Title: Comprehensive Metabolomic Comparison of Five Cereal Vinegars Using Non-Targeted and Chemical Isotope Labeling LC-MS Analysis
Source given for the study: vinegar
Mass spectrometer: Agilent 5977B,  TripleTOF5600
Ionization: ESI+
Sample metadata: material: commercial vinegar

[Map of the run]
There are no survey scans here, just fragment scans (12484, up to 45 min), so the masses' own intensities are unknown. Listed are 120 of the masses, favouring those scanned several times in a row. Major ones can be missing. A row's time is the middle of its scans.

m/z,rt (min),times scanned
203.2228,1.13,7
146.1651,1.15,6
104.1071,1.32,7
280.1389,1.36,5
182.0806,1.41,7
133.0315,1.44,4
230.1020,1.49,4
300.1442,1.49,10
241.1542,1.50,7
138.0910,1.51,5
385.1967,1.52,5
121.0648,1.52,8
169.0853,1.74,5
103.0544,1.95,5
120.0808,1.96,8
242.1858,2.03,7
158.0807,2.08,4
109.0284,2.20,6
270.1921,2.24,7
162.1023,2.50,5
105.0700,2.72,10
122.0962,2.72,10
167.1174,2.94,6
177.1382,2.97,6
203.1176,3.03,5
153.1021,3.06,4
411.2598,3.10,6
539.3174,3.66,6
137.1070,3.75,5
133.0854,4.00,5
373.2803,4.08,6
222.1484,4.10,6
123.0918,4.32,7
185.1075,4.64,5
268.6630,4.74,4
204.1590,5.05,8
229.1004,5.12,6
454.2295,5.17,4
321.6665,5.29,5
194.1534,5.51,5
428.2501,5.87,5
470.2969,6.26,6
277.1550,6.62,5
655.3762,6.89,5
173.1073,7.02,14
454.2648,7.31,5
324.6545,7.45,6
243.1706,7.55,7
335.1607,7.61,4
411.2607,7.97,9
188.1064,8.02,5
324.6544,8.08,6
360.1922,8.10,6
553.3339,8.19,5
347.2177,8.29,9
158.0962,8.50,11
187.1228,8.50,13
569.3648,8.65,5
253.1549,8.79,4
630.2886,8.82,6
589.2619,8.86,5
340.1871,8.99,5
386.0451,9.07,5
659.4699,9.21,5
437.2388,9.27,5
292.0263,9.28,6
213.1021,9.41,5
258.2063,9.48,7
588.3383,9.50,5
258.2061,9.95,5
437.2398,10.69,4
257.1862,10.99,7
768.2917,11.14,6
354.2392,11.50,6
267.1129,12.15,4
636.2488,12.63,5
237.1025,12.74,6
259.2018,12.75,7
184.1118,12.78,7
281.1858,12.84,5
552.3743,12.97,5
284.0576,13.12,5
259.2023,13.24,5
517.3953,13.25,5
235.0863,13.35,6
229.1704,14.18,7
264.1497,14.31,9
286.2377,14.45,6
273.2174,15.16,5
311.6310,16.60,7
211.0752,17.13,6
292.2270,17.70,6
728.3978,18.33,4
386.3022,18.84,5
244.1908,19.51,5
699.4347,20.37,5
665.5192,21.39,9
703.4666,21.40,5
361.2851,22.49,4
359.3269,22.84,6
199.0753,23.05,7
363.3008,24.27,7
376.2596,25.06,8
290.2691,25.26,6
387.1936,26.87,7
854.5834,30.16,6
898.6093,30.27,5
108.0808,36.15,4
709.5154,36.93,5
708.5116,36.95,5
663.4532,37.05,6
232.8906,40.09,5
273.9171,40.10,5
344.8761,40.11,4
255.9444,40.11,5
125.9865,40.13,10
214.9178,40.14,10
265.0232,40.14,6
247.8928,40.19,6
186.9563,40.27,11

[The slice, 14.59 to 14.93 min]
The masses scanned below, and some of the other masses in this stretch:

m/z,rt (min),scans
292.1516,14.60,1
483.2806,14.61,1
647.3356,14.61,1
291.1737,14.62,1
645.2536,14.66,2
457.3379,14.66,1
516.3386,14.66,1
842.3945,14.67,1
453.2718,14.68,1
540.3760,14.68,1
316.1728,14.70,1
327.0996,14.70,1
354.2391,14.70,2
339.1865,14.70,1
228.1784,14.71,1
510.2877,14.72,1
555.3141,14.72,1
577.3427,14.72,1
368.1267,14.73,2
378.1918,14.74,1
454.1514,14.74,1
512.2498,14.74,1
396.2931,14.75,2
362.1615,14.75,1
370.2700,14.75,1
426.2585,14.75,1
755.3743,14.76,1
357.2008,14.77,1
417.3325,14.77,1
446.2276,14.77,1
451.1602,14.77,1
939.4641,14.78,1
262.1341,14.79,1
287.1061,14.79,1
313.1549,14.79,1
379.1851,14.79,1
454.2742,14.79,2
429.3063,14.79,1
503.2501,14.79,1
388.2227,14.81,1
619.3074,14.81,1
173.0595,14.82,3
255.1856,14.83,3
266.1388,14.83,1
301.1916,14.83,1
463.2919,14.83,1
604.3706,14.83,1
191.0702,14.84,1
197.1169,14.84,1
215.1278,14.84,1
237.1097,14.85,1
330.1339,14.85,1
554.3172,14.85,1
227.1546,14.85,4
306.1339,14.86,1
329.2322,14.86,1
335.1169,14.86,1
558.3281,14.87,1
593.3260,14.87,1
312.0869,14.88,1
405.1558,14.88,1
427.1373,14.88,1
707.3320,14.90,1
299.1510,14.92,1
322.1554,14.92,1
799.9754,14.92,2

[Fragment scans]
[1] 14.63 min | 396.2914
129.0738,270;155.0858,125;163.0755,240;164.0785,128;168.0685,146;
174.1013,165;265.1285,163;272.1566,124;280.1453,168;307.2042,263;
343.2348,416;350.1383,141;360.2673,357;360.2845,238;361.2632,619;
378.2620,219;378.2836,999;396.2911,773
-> Fragments with one fitting formula: 155.0858 C12H11+. No confident formula. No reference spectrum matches.

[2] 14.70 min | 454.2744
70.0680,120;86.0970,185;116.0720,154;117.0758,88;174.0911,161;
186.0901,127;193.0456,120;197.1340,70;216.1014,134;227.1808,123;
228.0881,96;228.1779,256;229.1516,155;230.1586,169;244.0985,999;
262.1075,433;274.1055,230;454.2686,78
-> C22H37N4O6+; most likely C22H36N4O6 as [M+H]+. No structure assigned. The selected precursor is its M+1 isotope peak. Confidence 0.71.

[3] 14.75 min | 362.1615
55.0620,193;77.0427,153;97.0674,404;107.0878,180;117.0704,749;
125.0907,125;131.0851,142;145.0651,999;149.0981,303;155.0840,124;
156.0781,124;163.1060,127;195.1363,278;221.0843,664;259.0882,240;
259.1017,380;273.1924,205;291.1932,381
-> Fragments with one fitting formula: 131.0851 C10H11+, 117.0704 C9H9+. No confident formula. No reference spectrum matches.

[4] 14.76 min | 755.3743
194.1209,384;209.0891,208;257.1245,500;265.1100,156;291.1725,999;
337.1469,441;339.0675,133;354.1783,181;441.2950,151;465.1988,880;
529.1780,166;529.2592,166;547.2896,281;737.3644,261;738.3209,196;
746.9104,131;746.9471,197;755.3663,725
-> Mass differences fit H2O to 737.3644. Formula candidates: C40H55N2O12+ 0.16. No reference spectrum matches.

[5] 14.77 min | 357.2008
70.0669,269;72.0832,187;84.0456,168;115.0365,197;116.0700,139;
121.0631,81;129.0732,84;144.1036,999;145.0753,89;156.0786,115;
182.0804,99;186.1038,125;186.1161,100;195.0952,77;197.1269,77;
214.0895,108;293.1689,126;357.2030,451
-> Fragments with one fitting formula: 116.0700 C5H10NO2+, 84.0456 C4H6NO+. Often a marker: 84.0456 (glutamate or glutamine fragment); isomers are possible. No confident formula. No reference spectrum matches.

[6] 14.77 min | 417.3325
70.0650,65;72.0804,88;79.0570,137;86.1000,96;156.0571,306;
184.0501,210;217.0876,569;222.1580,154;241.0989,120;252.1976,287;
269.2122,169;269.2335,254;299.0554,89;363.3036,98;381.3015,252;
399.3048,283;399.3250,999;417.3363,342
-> Fragments with one fitting formula: 72.0804 C4H10N+, 70.0650 C4H8N+. No confident formula. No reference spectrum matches.

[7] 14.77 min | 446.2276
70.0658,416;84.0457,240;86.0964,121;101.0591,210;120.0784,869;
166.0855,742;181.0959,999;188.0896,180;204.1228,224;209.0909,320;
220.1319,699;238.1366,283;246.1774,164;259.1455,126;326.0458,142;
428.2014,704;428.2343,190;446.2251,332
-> Fragments with one fitting formula: 86.0964 C5H12N+, 70.0658 C4H8N+. Often a marker: 70.0658 (proline immonium); isomers are possible. Formula candidates: C23H32N3O6+ 0.12. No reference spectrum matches.

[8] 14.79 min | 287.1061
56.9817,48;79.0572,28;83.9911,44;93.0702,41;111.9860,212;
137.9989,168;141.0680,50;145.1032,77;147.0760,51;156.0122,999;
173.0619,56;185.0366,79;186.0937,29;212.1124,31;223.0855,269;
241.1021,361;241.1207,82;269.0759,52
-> C12H19N2O4S+; most likely C12H18N2O4S as [M+H]+. No structure assigned. Confidence 0.93. Likely class: Carboxylic acids and derivatives.
Annotated peaks: 83.9911 = C3H2NS+; 93.0702 = C7H9+ (C5H10N2O4S lost); 111.9860 = C4H2NOS+ (C8H17NO3 lost); 147.0760 = C5H11N2O3+ (C7H8OS lost); 156.0122 = C6H6NO2S+ (C6H13NO2 lost); 173.0619 = C8H13O2S+ (C4H6N2O2 lost); 185.0366 = C7H9N2O2S+ (C5H10O2 lost); 223.0855 = C11H13NO4+•; 241.1021 = C11H17N2O2S+ (CH2O2 lost)

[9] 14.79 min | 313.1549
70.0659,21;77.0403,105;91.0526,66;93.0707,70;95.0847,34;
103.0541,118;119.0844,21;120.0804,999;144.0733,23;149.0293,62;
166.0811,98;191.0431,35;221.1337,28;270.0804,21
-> Putatively Phe-Phe (C18H20N2O3, [M+H]+): NC(Cc1ccccc1)C(=O)NC(Cc1ccccc1)C(=O)O.
Annotated peaks: 93.0707 = C7H9+; 103.0541 = C8H7+; 120.0804 = C8H10N+ phenylalanine immonium

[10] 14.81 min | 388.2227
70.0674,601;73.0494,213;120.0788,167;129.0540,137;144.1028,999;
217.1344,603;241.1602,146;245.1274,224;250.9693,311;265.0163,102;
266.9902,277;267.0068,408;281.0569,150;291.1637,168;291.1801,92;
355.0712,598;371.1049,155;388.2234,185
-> C21H30N3O4+; most likely C21H29N3O4 as [M+H]+. No structure assigned.

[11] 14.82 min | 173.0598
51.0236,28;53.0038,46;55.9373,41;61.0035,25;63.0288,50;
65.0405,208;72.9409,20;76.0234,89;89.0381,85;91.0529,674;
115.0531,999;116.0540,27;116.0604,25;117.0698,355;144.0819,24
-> Composition C11H9O2+; not identified further. Another ion of the same compound would help confirm this. Confidence 0.96.
Annotated peaks: 89.0381 = C7H5+ (C4H4O2 lost); 115.0531 = C9H7+ (C2H2O2 lost); 117.0698 = C9H9+ (C2O2 lost)

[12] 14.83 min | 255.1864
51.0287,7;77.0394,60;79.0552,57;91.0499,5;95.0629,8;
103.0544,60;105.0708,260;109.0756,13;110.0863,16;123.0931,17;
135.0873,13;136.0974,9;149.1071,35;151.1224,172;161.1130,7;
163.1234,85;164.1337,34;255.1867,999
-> Composition C17H23N2+; not identified further. Confidence 0.99.
Annotated peaks: 77.0394 = C6H5+ (C11H18N2 lost); 79.0552 = C6H7+ (C11H16N2 lost); 103.0544 = C8H7+ (C9H16N2 lost); 105.0708 = C8H9+ (C9H14N2 lost); 109.0756 = C6H9N2+ (C11H14 lost); 149.1071 = C9H13N2+ (C8H10 lost); 151.1224 = C9H15N2+ (C8H8 lost); 163.1234 = C10H15N2+ (C7H8 lost); 255.1867 = precursor

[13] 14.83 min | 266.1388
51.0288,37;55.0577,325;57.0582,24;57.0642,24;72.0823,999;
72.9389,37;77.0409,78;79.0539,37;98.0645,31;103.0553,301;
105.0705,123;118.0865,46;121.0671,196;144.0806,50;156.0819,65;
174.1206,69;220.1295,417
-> Ion formula probably C14H20NO4+. This spectrum alone may not be enough to confirm it.

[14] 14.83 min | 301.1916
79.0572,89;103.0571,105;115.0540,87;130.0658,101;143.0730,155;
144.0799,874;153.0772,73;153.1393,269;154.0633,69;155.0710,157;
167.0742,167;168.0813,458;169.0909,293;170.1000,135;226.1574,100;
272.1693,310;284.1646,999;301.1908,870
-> Mass differences fit NH3 to 284.1646. Formula candidates: C18H25N2O2+ 0.94. If right, neutral C18H24N2O2, [M+H]+. Under C18H25N2O2+: fragment formulas: 284.1646 C18H22NO2+, 226.1574 C16H20N+, 168.0813 C12H10N+, 153.1393 C9H17N2+, 144.0799 C10H10N+, 130.0658 C9H8N+, 115.0540 C9H7+. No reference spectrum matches.

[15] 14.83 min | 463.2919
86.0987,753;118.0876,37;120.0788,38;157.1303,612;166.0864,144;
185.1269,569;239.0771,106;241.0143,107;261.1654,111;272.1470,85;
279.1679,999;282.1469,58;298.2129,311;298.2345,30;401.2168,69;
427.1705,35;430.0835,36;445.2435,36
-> C24H39N4O5+; most likely C24H38N4O5 as [M+H]+. No structure assigned.

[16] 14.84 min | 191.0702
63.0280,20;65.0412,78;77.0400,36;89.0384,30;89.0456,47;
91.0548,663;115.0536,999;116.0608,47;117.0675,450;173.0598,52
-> C11H11O3+; most likely C11H10O3 as [M+H]+. No structure assigned. Confidence 0.91.
Annotated peaks: 91.0548 = C7H7+ (C4H4O3 lost); 115.0536 = C9H7+ (C2H4O3 lost); 173.0598 = C11H9O2+ (H2O lost)

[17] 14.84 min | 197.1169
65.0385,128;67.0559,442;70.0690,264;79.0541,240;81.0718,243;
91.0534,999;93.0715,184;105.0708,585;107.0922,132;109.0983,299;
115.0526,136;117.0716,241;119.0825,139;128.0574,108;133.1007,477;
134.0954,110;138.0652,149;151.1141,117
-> Composition C11H17O3+; not identified further. Another ion of the same compound would help confirm this.

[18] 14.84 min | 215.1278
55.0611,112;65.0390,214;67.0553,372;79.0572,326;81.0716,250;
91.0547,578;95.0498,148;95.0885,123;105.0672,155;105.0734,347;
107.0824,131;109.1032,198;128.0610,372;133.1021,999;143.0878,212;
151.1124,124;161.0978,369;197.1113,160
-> Composition C11H19O4+; not identified further. Confidence 0.98.
Annotated peaks: 65.0390 = C5H5+ (C6H14O4 lost); 67.0553 = C5H7+ (C6H12O4 lost); 91.0547 = C7H7+; 95.0498 = C6H7O+ (C5H12O3 lost); 128.0610 = C10H8+•; 133.1021 = C10H13+; 151.1124 = C10H15O+ (CH2O2 + H2O lost)

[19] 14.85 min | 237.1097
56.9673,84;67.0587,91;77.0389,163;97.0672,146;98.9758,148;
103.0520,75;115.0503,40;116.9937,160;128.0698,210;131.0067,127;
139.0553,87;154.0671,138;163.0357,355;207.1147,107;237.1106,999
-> Composition C11H18NaO4+; not identified further. Another ion of the same compound would help confirm this.

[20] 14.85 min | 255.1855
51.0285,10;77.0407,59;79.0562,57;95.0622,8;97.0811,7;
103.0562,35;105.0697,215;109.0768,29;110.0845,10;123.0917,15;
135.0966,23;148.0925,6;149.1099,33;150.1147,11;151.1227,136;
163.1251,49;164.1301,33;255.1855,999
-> Formula candidates: C17H23N2+ 0.70. If right, neutral C17H22N2, [M+H]+. Under C17H23N2+: peaks explained: 151.1227 C9H15N2+, 123.0917 C7H11N2+, 109.0768 C6H9N2+, 105.0697 C8H9+. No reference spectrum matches.

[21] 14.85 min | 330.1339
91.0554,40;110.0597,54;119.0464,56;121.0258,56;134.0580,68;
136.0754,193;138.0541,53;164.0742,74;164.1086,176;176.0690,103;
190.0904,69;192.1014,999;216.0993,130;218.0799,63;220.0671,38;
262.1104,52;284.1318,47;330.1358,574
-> C18H20NO5+; most likely C18H19NO5 as [M+H]+. No structure assigned. Confidence 0.71.
Annotated peaks: 110.0597 = C6H8NO+; 136.0754 = C8H10NO+ (C10H10O4 lost); 138.0541 = C7H8NO2+ (C11H12O3 lost); 192.1014 = C11H14NO2+ (C7H6O3 lost); 218.0799 = C12H12NO3+ (C6H8O2 lost); 330.1358 = precursor

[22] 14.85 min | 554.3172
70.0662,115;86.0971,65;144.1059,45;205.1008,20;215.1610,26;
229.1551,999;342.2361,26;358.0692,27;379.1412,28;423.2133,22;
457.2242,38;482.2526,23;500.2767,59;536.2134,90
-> Fragments with one fitting formula: 86.0971 C5H12N+, 70.0662 C4H8N+. No confident formula. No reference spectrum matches.

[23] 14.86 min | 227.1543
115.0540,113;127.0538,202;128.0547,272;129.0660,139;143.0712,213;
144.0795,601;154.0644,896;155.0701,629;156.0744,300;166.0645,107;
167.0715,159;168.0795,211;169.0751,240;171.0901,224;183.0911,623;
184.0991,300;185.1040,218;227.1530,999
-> Ion formula probably C15H19N2+. This spectrum alone may not be enough to confirm it.

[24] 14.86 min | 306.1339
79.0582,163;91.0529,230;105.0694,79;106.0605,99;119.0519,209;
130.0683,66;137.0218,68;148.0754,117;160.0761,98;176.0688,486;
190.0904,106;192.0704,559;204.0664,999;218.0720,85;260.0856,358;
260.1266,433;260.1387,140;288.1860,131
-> C16H20NO5+; most likely C16H19NO5 as [M+H]+. No structure assigned. Confidence 0.81.
Annotated peaks: 105.0694 = C8H9+; 148.0754 = C9H10NO+ (C7H10O4 lost); 160.0761 = C10H10NO+ (C6H10O4 lost); 204.0664 = C11H10NO3+ (C5H10O2 lost); 260.1266 = C15H18NO3+ (CH2O2 lost)

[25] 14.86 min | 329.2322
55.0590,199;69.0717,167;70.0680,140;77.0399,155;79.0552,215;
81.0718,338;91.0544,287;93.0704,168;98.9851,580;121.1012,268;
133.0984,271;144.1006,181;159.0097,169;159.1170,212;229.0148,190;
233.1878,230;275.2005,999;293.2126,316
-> Composition C18H33O5+; not identified further.

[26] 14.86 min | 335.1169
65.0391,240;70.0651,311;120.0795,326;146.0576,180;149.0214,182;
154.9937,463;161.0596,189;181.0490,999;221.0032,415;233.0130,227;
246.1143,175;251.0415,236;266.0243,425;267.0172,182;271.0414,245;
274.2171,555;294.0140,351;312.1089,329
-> Fragments with one fitting formula: 70.0651 C4H8N+, 65.0391 C5H5+. Often a marker: 70.0651 (proline immonium); isomers are possible. No confident formula. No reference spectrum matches.

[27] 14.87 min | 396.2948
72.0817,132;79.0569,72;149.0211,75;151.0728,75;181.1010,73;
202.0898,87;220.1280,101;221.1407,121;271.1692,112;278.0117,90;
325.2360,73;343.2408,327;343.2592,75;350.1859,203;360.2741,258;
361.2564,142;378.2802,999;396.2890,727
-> Mass differences fit H2O + NH3 to 361.2564, 2 H2O to 360.2741. Fragments with one fitting formula: 72.0817 C4H10N+. No confident formula. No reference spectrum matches.

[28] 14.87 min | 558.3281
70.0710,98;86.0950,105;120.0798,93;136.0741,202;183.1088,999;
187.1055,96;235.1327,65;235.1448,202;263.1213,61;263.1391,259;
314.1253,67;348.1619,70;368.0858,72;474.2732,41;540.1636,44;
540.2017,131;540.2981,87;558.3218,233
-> Ion formula probably C29H44N5O6+. Confidence 0.79.
Annotated peaks: 120.0798 = C8H10N+; 183.1088 = C4H15N4O4+; 235.1327 = C14H19O3+; 235.1448 = C13H19N2O2+; 263.1391 = C14H19N2O3+; 314.1253 = C15H16N5O3+

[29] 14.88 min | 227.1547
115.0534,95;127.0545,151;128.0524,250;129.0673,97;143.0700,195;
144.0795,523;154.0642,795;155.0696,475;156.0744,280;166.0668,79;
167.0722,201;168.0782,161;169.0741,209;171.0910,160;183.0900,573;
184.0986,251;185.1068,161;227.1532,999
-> Ion formula probably C15H19N2+. This spectrum alone may not be enough to confirm it.

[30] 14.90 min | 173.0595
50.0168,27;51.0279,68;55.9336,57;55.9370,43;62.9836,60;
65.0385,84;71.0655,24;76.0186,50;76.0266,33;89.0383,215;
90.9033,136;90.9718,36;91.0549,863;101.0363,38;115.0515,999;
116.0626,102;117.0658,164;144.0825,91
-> Comes out with scan 16, and together they fit one molecule, C11H10O3, as [M+H]+ there and [M+H-H2O]+ here. The ion is then C11H9O2+.

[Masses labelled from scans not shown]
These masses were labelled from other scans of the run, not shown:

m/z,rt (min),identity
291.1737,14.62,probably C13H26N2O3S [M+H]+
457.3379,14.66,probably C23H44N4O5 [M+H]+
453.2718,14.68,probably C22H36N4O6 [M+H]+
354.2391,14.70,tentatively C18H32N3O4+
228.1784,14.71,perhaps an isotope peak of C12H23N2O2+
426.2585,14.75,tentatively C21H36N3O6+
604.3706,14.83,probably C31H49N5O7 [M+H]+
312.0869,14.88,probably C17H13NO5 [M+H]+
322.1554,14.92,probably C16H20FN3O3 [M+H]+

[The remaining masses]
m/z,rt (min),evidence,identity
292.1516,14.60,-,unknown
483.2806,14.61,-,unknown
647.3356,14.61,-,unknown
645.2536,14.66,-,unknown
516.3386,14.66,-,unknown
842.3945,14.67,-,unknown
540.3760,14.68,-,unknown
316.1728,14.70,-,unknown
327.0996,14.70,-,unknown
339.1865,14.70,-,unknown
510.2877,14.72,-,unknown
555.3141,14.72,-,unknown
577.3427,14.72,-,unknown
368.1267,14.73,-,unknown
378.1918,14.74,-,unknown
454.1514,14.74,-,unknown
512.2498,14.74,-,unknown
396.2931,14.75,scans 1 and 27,unknown
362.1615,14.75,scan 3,unknown
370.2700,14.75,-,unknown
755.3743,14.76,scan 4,unknown
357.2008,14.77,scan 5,unknown
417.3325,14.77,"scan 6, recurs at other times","unknown (perhaps background, or a peak's tail)"
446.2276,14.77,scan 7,unknown
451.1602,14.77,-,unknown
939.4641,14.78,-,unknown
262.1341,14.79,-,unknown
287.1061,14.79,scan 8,probably C12H18N2O4S [M+H]+
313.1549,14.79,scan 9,"putatively Phe-Phe, C18H20N2O3 [M+H]+"
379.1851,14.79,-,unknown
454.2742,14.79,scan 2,perhaps an isotope peak of C22H37N4O6+
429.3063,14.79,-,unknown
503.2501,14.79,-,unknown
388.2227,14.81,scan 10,probably C21H29N3O4 [M+H]+
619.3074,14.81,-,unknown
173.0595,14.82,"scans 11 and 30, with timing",probably [M+H-H2O]+ of the molecule that gives 191.0702 (C11H10O3)
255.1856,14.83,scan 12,C17H23N2+
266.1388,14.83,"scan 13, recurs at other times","tentatively C14H20NO4+ (perhaps background, or a peak's tail)"
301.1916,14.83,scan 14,unknown
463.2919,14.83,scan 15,probably C24H38N4O5 [M+H]+
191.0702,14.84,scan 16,probably C11H10O3 [M+H]+
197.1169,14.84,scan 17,probably C11H17O3+
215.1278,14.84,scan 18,C11H19O4+
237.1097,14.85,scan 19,probably C11H18NaO4+
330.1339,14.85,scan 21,probably C18H19NO5 [M+H]+
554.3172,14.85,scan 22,unknown
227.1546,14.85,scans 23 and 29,tentatively C15H19N2+
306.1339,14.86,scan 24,probably C16H19NO5 [M+H]+
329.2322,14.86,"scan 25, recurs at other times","probably C18H33O5+ (perhaps background, or a peak's tail)"
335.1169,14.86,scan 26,unknown
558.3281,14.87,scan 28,tentatively C29H44N5O6+
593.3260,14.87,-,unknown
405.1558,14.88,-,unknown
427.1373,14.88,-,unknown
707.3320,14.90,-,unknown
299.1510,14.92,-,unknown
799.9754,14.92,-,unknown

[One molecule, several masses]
- At 14.84 min, 2 masses probably come from one molecule, C11H10O3: 191.0702 [M+H]+ and 173.0595 [M+H-H2O]+.